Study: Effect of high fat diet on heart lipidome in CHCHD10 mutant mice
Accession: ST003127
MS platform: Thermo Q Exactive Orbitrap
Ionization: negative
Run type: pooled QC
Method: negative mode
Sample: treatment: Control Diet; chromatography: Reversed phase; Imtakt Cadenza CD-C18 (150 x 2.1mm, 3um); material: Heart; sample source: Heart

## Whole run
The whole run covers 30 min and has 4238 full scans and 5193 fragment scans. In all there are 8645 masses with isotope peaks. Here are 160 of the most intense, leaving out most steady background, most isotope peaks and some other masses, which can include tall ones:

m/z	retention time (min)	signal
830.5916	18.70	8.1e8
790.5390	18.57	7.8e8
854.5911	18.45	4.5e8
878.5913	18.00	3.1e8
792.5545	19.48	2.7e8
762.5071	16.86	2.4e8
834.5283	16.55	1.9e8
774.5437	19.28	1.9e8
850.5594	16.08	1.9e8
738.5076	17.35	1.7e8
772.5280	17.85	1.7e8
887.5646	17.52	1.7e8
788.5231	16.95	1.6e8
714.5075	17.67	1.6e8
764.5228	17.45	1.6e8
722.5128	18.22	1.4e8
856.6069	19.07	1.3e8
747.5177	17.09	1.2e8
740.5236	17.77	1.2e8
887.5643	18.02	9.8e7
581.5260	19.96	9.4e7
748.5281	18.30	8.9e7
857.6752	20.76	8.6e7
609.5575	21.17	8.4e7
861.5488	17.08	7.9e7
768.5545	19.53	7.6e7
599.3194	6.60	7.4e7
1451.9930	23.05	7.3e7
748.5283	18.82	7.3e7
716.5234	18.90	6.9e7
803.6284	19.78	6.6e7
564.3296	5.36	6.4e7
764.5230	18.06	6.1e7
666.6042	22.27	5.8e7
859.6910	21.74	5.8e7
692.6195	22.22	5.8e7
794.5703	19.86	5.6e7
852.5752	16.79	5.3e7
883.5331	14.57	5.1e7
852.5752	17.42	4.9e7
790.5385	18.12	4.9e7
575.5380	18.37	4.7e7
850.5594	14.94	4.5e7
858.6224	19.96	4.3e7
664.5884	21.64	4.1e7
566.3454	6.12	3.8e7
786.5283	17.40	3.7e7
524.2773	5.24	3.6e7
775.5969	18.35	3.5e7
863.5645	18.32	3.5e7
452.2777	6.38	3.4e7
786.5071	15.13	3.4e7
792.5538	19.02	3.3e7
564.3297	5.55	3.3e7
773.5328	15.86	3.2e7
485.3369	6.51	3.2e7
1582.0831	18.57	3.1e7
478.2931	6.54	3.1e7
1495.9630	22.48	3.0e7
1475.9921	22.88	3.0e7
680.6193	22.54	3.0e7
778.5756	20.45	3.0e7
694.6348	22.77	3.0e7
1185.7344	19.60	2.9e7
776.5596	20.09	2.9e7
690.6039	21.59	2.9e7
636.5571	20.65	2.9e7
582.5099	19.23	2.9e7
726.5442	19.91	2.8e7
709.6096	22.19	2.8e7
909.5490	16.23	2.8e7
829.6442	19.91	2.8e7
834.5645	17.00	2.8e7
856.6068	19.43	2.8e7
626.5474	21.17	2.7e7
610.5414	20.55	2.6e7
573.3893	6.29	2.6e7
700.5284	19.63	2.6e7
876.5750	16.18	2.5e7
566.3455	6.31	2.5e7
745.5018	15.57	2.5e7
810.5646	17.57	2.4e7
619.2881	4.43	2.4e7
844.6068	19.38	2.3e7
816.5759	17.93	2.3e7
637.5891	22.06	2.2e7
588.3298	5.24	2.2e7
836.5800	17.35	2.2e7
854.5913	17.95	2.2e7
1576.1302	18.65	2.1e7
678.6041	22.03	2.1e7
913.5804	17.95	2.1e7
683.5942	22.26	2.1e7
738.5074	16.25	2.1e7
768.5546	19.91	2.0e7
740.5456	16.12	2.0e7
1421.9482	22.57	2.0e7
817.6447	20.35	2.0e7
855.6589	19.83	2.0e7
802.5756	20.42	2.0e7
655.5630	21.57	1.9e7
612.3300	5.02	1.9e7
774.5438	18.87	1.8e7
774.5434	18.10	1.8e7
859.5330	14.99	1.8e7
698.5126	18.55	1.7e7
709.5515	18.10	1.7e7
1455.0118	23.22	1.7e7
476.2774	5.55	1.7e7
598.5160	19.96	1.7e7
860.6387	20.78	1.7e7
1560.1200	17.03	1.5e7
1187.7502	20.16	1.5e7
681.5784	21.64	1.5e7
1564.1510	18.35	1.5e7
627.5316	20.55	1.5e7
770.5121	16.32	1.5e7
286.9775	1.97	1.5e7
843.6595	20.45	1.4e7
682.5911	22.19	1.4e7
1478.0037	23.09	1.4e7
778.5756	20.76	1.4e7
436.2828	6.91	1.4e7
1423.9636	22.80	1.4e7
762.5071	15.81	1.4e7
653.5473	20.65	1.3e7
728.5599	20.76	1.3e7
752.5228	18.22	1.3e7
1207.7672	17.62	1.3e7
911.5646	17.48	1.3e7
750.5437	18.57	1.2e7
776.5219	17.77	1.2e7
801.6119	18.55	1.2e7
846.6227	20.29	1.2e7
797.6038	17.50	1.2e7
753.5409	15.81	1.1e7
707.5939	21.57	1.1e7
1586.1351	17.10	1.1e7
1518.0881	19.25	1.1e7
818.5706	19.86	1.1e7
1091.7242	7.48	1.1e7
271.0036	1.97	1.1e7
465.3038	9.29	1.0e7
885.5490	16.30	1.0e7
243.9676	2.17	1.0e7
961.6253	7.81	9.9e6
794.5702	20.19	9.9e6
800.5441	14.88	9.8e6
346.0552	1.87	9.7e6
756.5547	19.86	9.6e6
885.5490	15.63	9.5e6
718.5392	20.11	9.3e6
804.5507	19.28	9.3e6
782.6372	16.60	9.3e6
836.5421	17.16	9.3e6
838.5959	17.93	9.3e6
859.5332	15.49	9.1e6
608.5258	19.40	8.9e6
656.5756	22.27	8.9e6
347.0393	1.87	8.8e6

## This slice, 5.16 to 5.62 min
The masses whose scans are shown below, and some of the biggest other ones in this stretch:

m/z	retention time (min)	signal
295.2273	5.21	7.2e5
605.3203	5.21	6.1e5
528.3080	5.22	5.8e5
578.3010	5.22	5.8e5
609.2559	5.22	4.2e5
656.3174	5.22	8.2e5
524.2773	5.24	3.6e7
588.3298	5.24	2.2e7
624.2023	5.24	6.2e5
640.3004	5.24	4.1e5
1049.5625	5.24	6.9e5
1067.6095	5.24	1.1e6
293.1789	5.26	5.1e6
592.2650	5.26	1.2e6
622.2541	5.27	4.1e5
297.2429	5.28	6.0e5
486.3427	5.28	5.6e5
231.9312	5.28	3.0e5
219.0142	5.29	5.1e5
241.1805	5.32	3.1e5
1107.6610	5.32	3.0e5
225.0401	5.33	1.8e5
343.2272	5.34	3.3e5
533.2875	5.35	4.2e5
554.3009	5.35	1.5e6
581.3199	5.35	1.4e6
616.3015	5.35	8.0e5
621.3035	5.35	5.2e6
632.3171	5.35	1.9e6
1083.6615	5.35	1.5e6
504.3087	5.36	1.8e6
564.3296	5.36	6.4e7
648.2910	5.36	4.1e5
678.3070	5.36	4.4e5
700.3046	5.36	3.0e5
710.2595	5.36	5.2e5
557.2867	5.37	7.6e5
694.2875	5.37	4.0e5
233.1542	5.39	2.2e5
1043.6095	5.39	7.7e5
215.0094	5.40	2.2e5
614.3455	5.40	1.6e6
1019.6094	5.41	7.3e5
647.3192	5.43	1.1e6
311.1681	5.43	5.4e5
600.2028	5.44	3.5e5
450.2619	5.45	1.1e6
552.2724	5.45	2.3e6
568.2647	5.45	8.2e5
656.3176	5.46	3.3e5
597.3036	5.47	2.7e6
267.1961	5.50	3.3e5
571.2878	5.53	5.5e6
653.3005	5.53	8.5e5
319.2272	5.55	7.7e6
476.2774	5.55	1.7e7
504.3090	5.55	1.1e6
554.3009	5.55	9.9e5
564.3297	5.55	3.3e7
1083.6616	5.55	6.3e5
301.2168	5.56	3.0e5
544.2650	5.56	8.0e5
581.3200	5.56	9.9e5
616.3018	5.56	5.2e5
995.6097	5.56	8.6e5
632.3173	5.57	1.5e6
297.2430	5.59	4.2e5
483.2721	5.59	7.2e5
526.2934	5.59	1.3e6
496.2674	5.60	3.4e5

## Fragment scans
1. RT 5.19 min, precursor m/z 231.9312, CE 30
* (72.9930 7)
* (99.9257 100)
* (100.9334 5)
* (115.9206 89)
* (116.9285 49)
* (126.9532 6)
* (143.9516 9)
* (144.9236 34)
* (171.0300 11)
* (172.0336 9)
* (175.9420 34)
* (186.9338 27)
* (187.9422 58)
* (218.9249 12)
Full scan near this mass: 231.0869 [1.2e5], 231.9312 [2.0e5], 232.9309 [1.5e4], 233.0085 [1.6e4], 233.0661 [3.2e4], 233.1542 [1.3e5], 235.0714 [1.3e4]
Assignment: Likely inorganic or metal-containing ion. Confidence 0.80.

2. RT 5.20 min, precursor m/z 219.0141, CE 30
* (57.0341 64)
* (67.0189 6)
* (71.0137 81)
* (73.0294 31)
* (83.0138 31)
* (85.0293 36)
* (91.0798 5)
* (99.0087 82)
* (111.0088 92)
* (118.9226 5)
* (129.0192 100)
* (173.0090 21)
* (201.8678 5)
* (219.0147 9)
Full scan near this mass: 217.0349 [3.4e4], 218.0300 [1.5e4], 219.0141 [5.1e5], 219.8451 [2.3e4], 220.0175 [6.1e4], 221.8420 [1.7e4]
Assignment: Ion formula C7H7O8-; adduct and structure open. Confidence 0.99.
Peak formulas, by exact mass:
  219.0147 C7H7O8- (precursor)
  173.0090 C6H5O6- (CH2O2 lost)
  129.0192 C5H5O4- (C2H2O4 lost)
  111.0088 C5H3O3- (C2H4O5 lost)
  99.0087 C4H3O3- (C3H4O5 lost)
  85.0293 C4H5O2- (C3H2O6 lost)
  83.0138 C4H3O2- (C3H4O6 lost)
  73.0294 C3H5O2- (C4H2O6 lost)
  71.0137 C3H3O2- (C4H4O6 lost)
  67.0189 C4H3O- (C3H4O7 lost)
  57.0341 C3H5O- (C4H2O7 lost)

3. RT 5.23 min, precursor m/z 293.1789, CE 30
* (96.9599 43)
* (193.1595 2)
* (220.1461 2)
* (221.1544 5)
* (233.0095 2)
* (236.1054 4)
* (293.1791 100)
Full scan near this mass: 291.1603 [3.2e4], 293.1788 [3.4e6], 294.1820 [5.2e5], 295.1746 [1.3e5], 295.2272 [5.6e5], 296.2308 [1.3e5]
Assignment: Ion C14H29O4S-, likely [M-H]- of C14H30O4S; structure open. Confidence 0.78.
Possible structures for C14H30O4S [M-H]- (probability):
  0.13 Myristyl sulfate, CCCCCCCCCCCCCCOS(=O)(=O)O
  0.13 sodium-tetradecyl-sulfate, CCCCC(CC)CCC(CC(C)C)OS(=O)(=O)O
  0.74 other
Peak formulas, by exact mass:
  293.1791 C14H29O4S- (precursor)
  221.1544 C14H21O2-
  96.9599 HO4S- (C14H28 lost)

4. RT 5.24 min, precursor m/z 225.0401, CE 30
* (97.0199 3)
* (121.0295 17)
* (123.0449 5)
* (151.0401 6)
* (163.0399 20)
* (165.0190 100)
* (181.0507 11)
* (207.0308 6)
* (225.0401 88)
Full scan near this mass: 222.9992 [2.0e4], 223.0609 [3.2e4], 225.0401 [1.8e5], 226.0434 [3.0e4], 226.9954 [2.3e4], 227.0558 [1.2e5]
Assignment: Ion formula C10H9O6-; adduct and structure open. Confidence 1.00.
Peak formulas, by exact mass:
  225.0401 C10H9O6- (precursor)
  181.0507 C9H9O4- (CO2 lost)
  165.0190 C8H5O4- (C2H4O2 lost)
  163.0399 C9H7O3- (CH2O3 lost)
  151.0401 C8H7O3- (C2H2O3 lost)
  123.0449 C7H7O2- (C3H2O4 lost)
  121.0295 C7H5O2- (C3H4O4 lost)

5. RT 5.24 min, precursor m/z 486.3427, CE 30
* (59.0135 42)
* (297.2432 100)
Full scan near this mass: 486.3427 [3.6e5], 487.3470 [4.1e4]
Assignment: Best ion formula, uncertain: C26H48NO7-. Confidence 0.72.
Peak formulas, by exact mass:
  297.2432 C18H33O3- (C8H15NO4 lost)
  59.0135 C2H3O2-

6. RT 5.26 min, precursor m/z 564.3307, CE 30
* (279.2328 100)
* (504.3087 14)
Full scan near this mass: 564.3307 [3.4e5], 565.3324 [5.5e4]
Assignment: LPC 18:2, C26H50NO7P, [M+HCOO]-; lysophosphatidylcholine by its class-specific fragments. Double-bond position and branching are not determined.
Peak formulas, by exact mass:
  504.3087 C25H47NO7P- (C2H4O2 lost)
  279.2328 C18H31O2-

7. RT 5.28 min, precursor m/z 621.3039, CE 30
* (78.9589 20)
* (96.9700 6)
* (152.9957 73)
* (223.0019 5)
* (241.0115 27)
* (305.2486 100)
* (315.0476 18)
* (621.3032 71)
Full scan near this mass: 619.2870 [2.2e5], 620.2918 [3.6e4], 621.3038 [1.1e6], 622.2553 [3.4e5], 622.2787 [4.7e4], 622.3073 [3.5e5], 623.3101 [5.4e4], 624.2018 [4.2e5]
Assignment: Lipid: LPI 20:3 (C29H51O12P, [M-H]-).
Peak formulas, by exact mass:
  621.3032 C29H50O12P- (precursor)
  315.0476 C9H16O10P-
  305.2486 C20H33O2-
  241.0115 C6H10O8P-
  223.0019 C6H8O7P-
  152.9957 C3H6O5P-
  96.9700 H2O4P-
  78.9589 O3P-

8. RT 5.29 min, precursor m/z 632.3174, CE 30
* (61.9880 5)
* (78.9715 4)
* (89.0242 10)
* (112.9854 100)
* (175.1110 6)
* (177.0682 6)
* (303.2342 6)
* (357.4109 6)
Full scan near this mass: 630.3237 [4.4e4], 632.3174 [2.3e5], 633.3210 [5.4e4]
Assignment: Appears at about the same time as scan 6, and together they fit one molecule, C26H50NO7P, as [M+HCOO]- there and [M+HCOO+HCOONa]- here. The ion is then C28H52NNaO11P-.
Peak formulas, by exact mass:
  175.1110 C10H16NaO-
  112.9854 C2H2NaO4-
  89.0242 C3H5O3-

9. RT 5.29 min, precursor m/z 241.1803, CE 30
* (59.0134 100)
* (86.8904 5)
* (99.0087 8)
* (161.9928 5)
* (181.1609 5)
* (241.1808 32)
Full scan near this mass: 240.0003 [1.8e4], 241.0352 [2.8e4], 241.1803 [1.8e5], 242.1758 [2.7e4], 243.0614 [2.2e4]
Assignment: Ion C14H25O3-, likely [M-H]- of C14H26O3; structure open. Confidence 0.91.
Peak formulas, by exact mass:
  241.1808 C14H25O3- (precursor)
  99.0087 C4H3O3- (C10H22 lost)
  59.0134 C2H3O2- (C12H22O lost)

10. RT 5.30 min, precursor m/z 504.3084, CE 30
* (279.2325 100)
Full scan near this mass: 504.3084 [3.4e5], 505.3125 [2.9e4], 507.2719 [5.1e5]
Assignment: Appears at about the same time as scan 6, whose fragments include this mass, so it may be a piece formed before the scan. From this scan alone: Ion formula C25H47NO7P-; adduct and structure open. This ion alone may not settle the call. Confidence 0.96.
Peak formulas, by exact mass:
  279.2325 C18H31O2-

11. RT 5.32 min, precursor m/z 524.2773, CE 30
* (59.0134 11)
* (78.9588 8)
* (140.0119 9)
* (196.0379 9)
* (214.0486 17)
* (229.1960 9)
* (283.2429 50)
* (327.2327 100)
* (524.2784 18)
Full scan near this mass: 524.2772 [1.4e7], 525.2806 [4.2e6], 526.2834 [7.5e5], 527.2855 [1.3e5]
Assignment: lysophosphatidylethanolamine; LPE 22:6; C27H44NO7P; [M-H]-.
Peak formulas, by exact mass:
  524.2784 C27H43NO7P- (precursor)
  327.2327 C22H31O2- (C5H12NO5P lost)
  283.2429 C21H31-
  229.1960 C17H25-
  214.0486 C5H13NO6P-
  196.0379 C5H11NO5P-
  140.0119 C2H7NO4P-
  78.9588 O3P-
  59.0134 C2H3O2-

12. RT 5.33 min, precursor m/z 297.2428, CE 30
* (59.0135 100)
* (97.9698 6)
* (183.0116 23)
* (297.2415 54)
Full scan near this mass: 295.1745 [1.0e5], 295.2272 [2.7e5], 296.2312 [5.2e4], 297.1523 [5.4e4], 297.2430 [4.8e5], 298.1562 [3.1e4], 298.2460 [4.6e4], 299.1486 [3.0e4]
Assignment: Comes out with scan 5, whose fragments include this mass, so it may be a piece formed before the scan. Going by this scan only: Best ion formula, uncertain: C18H33O3-. Confidence 0.90.
Peak formulas, by exact mass:
  297.2415 C18H33O3- (precursor)
  59.0135 C2H3O2-

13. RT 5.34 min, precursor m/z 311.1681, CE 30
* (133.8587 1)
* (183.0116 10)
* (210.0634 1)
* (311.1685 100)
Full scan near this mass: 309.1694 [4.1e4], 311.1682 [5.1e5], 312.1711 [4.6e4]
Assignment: Tentatively C11-LAS, CCCCCCC(CCCC)c1ccc(S(=O)(=O)O)cc1 or a related isomer (C17H28O3S, [M-H]-). Confidence 0.70.
Possible structures for C17H28O3S [M-H]- (probability):
  0.35 C11-LAS, CCCCCCC(CCCC)c1ccc(S(=O)(=O)O)cc1
  0.07 4-undecan-3-ylbenzenesulfonic acid, CCCCCCCCC(CC)c1ccc(S(=O)(=O)O)cc1
  0.58 other
Peak formulas, by exact mass:
  311.1685 C17H27O3S- (precursor)
  183.0116 C8H7O3S- (C9H20 lost)

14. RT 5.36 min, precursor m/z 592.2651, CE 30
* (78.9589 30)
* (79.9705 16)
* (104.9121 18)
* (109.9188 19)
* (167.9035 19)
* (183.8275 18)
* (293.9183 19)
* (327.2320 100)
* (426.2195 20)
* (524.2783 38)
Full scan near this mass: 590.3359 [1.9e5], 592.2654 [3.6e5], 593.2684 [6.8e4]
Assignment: Elutes with scan 11, and together they fit one molecule, C27H44NO7P, as [M-H]- there and [M-H+HCOONa]- here. A weak lead: LPE 22:6, C27H44NO7P, [M-H+HCOONa]-. This ion alone may not settle the call. Confidence 0.69.
Peak formulas, by exact mass:
  524.2783 C27H43NO7P- (CHNaO2 lost)
  426.2195 C25H33NO3P-
  327.2320 C22H31O2-
  78.9589 O3P-

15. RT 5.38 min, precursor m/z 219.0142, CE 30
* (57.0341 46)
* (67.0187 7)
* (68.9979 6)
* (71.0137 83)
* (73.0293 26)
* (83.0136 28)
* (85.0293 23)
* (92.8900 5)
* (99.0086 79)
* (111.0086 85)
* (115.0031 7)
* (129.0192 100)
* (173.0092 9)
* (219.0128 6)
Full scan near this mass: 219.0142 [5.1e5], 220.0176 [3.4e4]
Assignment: Ion formula C7H7O8-; adduct and structure open. Confidence 0.99.
Peak formulas, by exact mass:
  219.0128 C7H7O8- (precursor)
  173.0092 C6H5O6- (CH2O2 lost)
  129.0192 C5H5O4- (C2H2O4 lost)
  115.0031 C4H3O4- (C3H4O4 lost)
  111.0086 C5H3O3- (C2H4O5 lost)
  99.0086 C4H3O3- (C3H4O5 lost)
  85.0293 C4H5O2- (C3H2O6 lost)
  83.0136 C4H3O2- (C3H4O6 lost)
  73.0293 C3H5O2- (C4H2O6 lost)
  71.0137 C3H3O2- (C4H4O6 lost)
  68.9979 C3HO2- (C4H6O6 lost)
  67.0187 C4H3O- (C3H4O7 lost)
  57.0341 C3H5O- (C4H2O7 lost)

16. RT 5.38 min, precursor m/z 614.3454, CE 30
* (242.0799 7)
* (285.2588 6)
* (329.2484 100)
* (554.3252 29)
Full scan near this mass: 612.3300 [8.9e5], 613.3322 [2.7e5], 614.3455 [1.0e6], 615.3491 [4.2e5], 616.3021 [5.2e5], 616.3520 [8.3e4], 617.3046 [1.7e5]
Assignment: Level 3: LPC 22:5 | C30H52NO7P | [M+HCOO]-.
Peak formulas, by exact mass:
  554.3252 C29H49NO7P- (C2H4O2 lost)
  329.2484 C22H33O2-
  285.2588 C21H33-
  242.0799 C7H17NO6P-

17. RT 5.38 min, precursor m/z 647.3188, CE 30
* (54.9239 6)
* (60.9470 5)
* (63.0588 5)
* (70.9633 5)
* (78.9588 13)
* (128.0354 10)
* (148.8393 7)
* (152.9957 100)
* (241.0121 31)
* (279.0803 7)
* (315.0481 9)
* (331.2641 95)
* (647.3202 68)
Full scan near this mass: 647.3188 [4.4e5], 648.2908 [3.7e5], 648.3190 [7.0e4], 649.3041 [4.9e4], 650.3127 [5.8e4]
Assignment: Level 3: LPI 22:4 | C31H53O12P | [M-H]-. The chain is known only by its carbons and double bonds.
Peak formulas, by exact mass:
  647.3202 C31H52O12P- (precursor)
  331.2641 C22H35O2-
  315.0481 C9H16O10P-
  241.0121 C6H10O8P-
  152.9957 C3H6O5P-
  78.9588 O3P-

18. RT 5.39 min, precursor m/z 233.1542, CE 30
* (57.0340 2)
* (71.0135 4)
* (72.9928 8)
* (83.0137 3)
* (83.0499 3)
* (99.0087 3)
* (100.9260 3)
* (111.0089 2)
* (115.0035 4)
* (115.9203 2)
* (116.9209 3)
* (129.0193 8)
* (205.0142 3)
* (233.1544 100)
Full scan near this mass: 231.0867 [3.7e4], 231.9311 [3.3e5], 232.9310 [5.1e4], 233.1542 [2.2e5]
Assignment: Unknown.

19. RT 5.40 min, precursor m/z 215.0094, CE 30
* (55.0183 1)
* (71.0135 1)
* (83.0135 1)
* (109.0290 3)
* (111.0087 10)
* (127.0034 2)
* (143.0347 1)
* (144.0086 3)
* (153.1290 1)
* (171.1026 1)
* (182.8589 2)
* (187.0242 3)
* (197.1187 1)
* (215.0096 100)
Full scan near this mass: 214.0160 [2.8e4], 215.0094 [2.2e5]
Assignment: Best ion formula, uncertain: C10H3N2O4-.

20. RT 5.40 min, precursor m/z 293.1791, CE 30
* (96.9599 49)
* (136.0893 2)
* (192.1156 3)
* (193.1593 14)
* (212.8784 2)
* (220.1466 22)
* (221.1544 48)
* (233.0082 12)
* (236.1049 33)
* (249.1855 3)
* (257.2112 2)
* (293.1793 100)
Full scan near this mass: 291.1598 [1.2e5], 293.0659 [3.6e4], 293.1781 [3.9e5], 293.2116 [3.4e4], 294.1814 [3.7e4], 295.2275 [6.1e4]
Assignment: C14H30O4S, seen as [M-H]-. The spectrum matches Myristyl sulfate, C(C)CCCCCCCCCCCCOS(=O)(=O)O (MSI level 2). Chain isomers are possible. Compound class: Organic sulfuric acids and derivatives.
Peak formulas, by exact mass:
  293.1793 C14H29O4S- (precursor)
  221.1544 C14H21O2-
  96.9599 HO4S- (C14H28 lost)

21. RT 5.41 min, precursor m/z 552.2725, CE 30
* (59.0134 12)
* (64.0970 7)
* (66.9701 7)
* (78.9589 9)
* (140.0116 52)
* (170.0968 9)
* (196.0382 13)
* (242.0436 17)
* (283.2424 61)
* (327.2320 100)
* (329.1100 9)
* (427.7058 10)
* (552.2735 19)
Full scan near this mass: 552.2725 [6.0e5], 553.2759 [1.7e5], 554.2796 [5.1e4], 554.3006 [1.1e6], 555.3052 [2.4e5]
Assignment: C28H43NO8P- fits the precursor's mass; [M-H]- of C28H44NO8P. Structure not assigned.
Peak formulas, by exact mass:
  552.2735 C28H43NO8P- (precursor)
  327.2320 C22H31O2-
  283.2424 C21H31-
  242.0436 C6H13NO7P-
  196.0382 C5H11NO5P-
  170.0968 C12H12N-
  140.0116 C2H7NO4P-
  78.9589 O3P-
  59.0134 C2H3O2-

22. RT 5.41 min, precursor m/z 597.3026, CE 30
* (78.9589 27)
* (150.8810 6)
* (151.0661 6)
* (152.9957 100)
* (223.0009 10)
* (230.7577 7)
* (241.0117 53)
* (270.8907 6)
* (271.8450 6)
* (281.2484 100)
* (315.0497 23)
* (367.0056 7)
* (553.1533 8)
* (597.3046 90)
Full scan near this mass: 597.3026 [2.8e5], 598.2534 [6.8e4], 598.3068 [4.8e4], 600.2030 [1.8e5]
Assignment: lysophosphatidylinositol; LPI 18:1; C27H51O12P; [M-H]-. The chain is known only by its carbons and double bonds.
Peak formulas, by exact mass:
  597.3046 C27H50O12P- (precursor)
  281.2484 C18H33O2-
  241.0117 C6H10O8P-
  223.0009 C6H8O7P-
  152.9957 C3H6O5P-
  78.9589 O3P-

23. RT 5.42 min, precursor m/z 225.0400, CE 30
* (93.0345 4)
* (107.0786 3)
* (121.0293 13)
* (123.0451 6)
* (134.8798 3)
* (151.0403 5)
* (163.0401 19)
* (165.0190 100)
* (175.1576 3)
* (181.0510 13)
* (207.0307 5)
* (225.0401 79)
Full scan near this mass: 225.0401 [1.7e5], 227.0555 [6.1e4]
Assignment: Ion formula C10H9O6-; adduct and structure open. Confidence 1.00.
Peak formulas, by exact mass:
  225.0401 C10H9O6- (precursor)
  207.0307 C10H7O5- (H2O lost)
  181.0510 C9H9O4- (CO2 lost)
  165.0190 C8H5O4- (C2H4O2 lost)
  163.0401 C9H7O3- (CH2O3 lost)
  151.0403 C8H7O3- (C2H2O3 lost)
  123.0451 C7H7O2- (C3H2O4 lost)
  121.0293 C7H5O2- (C3H4O4 lost)

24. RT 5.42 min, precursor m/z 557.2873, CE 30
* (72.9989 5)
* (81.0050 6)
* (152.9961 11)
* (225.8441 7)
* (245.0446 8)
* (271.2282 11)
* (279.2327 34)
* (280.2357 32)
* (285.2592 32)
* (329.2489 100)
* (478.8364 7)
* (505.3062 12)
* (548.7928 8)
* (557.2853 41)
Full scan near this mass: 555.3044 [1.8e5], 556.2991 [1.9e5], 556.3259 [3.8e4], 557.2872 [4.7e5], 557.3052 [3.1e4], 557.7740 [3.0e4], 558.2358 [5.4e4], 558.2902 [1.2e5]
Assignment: lysophosphatidylglycerol; LPG 22:5; C28H47O9P; [M-H]-.
Peak formulas, by exact mass:
  557.2853 C28H46O9P- (precursor)
  329.2489 C22H33O2-
  285.2592 C21H33-
  279.2327 C18H31O2-
  271.2282 C16H31O3-
  245.0446 C13H9O5-
  152.9961 C3H6O5P-

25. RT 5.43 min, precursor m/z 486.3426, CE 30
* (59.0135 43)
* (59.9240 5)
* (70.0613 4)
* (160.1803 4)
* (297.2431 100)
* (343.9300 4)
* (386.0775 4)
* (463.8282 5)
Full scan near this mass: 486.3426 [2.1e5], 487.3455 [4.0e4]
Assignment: Best ion formula, uncertain: C26H48NO7-. Confidence 0.69.
Peak formulas, by exact mass:
  297.2431 C18H33O3- (C8H15NO4 lost)
  59.0135 C2H3O2-

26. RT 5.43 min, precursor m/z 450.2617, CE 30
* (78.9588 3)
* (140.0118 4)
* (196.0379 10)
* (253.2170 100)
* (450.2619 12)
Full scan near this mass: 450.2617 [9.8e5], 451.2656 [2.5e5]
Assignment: LPE 16:1, C21H42NO7P, [M-H]-; lysophosphatidylethanolamine by its class-specific fragments.
Peak formulas, by exact mass:
  450.2619 C21H41NO7P- (precursor)
  253.2170 C16H29O2- (C5H12NO5P lost)
  196.0379 C5H11NO5P-

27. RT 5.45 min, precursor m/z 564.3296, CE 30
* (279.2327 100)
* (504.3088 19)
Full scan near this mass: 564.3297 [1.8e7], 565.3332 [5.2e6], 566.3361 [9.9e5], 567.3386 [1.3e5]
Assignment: Ion C27H51NO9P-, likely [M+HCOO]- of C26H50NO7P; structure open. Confidence 1.00. Likely class: Glycerophospholipids.
Peak formulas, by exact mass:
  504.3088 C25H47NO7P- (C2H4O2 lost)
  279.2327 C18H31O2-

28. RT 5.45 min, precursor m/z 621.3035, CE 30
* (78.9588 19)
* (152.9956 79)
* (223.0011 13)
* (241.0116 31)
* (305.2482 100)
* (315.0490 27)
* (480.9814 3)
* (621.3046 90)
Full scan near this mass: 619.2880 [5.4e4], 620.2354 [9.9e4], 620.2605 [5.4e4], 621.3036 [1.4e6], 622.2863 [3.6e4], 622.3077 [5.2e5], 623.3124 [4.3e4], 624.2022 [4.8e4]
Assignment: Lipid: LPI 20:3 (C29H51O12P, [M-H]-).
Peak formulas, by exact mass:
  621.3046 C29H50O12P- (precursor)
  315.0490 C9H16O10P-
  305.2482 C20H33O2-
  241.0116 C6H10O8P-
  223.0011 C6H8O7P-
  152.9956 C3H6O5P-
  78.9588 O3P-

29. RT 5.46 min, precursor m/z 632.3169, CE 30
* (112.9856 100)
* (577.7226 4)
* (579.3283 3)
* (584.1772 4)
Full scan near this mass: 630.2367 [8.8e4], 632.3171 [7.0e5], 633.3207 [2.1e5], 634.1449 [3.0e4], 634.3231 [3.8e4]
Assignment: Comes out with scan 6, and together they fit one molecule, C26H50NO7P, as [M+HCOO]- there and [M+HCOO+HCOONa]- here. The ion is then C28H52NNaO11P-.
Peak formulas, by exact mass:
  112.9856 C2H2NaO4-

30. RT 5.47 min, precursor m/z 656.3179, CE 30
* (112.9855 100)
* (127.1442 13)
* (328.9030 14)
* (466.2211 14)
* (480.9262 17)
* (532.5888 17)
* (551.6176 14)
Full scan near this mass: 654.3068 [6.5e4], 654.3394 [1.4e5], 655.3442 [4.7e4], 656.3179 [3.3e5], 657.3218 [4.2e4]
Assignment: Best ion formula, uncertain: C30H52NNaO11P-. This ion alone may not settle the call. Confidence 0.63.
Peak formulas, by exact mass:
  466.2211 C20H37NO9P- (C10H15NaO2 lost)
  112.9855 C2H2NaO4-

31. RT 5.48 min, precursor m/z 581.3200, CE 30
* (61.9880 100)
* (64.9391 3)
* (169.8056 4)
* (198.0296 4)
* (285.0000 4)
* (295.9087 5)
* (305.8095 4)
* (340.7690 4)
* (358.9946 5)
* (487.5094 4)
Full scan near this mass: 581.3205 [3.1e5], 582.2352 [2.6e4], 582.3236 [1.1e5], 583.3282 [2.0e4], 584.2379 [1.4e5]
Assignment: This mass peaks at the same time as that of scan 6, and together they fit one molecule, C26H50NO7P, as [M+HCOO]- there and [M+NO3]- here. From this scan alone: Ranked ion formulas (unconfirmed): C26H50N2O10P- 0.08.

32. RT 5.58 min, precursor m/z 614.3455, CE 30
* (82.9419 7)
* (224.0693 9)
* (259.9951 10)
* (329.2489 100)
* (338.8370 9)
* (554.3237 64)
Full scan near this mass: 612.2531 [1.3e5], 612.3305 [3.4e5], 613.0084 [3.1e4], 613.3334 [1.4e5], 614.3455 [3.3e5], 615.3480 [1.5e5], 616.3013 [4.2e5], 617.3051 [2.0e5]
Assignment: Fragments are those of a lysophosphatidylcholine. Mass fits LPC 22:5, C30H52NO7P, as [M+HCOO]-.
Peak formulas, by exact mass:
  554.3237 C29H49NO7P- (C2H4O2 lost)
  329.2489 C22H33O2-
  224.0693 C7H15NO5P-

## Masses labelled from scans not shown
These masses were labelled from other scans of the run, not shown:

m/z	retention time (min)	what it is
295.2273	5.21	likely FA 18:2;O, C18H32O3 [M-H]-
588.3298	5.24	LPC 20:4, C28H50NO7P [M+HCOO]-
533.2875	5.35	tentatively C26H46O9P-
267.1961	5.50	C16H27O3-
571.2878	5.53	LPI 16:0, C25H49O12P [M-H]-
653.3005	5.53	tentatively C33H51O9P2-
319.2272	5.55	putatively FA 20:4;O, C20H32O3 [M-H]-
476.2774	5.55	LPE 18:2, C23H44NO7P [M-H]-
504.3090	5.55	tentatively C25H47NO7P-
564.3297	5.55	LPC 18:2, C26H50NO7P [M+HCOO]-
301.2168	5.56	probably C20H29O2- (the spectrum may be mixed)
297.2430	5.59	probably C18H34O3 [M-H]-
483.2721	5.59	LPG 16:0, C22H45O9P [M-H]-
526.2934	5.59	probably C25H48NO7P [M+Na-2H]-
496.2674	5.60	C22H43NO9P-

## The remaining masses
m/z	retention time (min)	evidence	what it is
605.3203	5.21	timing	probably [M+NO3]- of the molecule that gives 588.3298 (LPC 20:4)
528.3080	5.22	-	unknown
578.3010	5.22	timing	probably [M+Cl]- of the molecule that gives 588.3298 (LPC 20:4)
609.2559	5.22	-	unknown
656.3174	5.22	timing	probably [M+HCOO+HCOONa]- of the molecule that gives 588.3298 (LPC 20:4)
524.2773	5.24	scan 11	LPE 22:6, C27H44NO7P [M-H]-
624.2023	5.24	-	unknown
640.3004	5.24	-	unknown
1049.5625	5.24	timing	probably [2M-H]- of the molecule that gives 524.2773 (LPE 22:6)
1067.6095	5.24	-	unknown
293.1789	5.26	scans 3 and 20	putatively Myristyl sulfate or an isomer, C14H30O4S [M-H]-, usually a lab contaminant
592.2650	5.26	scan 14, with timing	probably [M-H+HCOONa]- of the molecule that gives 524.2773 (LPE 22:6)
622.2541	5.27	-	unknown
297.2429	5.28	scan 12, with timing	C18H33O3-, probably an in-source fragment of the molecule that gives 486.3427 (tentatively C26H48NO7-)
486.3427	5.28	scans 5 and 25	tentatively C26H48NO7-
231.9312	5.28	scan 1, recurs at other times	probably an inorganic or metal-containing ion (perhaps background, or a peak's tail)
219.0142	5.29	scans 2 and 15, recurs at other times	C7H7O8- (perhaps background, or a peak's tail)
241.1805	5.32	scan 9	probably C14H26O3 [M-H]-
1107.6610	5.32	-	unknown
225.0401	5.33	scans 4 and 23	C10H9O6-
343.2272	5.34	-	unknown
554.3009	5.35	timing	probably [M+Cl]- of the molecule that gives 564.3296 (LPC 18:2)
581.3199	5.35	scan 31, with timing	probably [M+NO3]- of the molecule that gives 564.3296 (LPC 18:2)
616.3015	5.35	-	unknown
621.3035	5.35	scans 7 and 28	LPI 20:3, C29H51O12P [M-H]-
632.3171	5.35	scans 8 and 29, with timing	probably [M+HCOO+HCOONa]- of the molecule that gives 564.3296 (LPC 18:2)
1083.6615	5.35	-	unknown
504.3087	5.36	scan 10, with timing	C25H47NO7P-, probably an in-source fragment of the molecule that gives 564.3296 (LPC 18:2)
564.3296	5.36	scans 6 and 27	LPC 18:2, C26H50NO7P [M+HCOO]-
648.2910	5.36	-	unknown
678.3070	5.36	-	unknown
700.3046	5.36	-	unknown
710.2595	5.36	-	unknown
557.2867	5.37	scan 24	LPG 22:5, C28H47O9P [M-H]-
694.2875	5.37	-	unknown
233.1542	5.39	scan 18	unknown
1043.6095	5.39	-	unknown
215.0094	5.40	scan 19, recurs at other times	tentatively C10H3N2O4- (perhaps background, or a peak's tail)
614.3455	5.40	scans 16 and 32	LPC 22:5, C30H52NO7P [M+HCOO]-
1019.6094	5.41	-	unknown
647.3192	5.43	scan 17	LPI 22:4, C31H53O12P [M-H]-
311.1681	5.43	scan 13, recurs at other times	tentatively C11-LAS or an isomer, C17H28O3S [M-H]-, usually a lab contaminant (perhaps background, or a peak's tail)
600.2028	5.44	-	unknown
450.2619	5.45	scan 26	LPE 16:1, C21H42NO7P [M-H]-
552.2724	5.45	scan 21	probably C28H44NO8P [M-H]-
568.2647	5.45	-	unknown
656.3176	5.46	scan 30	tentatively C30H52NNaO11P-
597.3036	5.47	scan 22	LPI 18:1, C27H51O12P [M-H]-
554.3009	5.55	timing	probably [M+Cl]- of the molecule that gives 564.3297 (LPC 18:2)
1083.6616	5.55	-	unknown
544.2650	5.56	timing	probably [M-H+HCOONa]- of the molecule that gives 476.2774 (LPE 18:2)
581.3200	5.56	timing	probably [M+NO3]- of the molecule that gives 564.3297 (LPC 18:2)
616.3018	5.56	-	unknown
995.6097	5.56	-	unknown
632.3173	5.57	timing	probably [M+HCOO+HCOONa]- of the molecule that gives 564.3297 (LPC 18:2)

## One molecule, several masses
- At 5.24 min, 3 masses probably come from one molecule, LPE 22:6 (C27H44NO7P): 524.2773 [M-H]-, 592.2650 [M-H+HCOONa]- and 1049.5625 [2M-H]-.
- At 5.24 min, 4 masses probably come from one molecule, LPC 20:4 (C28H50NO7P): 588.3298 [M+HCOO]-, 578.3010 [M+Cl]-, 605.3203 [M+NO3]- and 656.3174 [M+HCOO+HCOONa]-.
- At 5.36 min, 5 masses probably come from one molecule, LPC 18:2 (C26H50NO7P): 564.3296 [M+HCOO]-, 554.3009 [M+Cl]-, 581.3199 [M+NO3]-, 632.3171 [M+HCOO+HCOONa]- and 504.3087 fragment.
- At 5.55 min, 4 masses probably come from one molecule, LPC 18:2 (C26H50NO7P): 564.3297 [M+HCOO]-, 554.3009 [M+Cl]-, 581.3200 [M+NO3]- and 632.3173 [M+HCOO+HCOONa]-.
- At 5.55 min, 2 masses probably come from one molecule, LPE 18:2 (C23H44NO7P): 476.2774 [M-H]- and 544.2650 [M-H+HCOONa]-.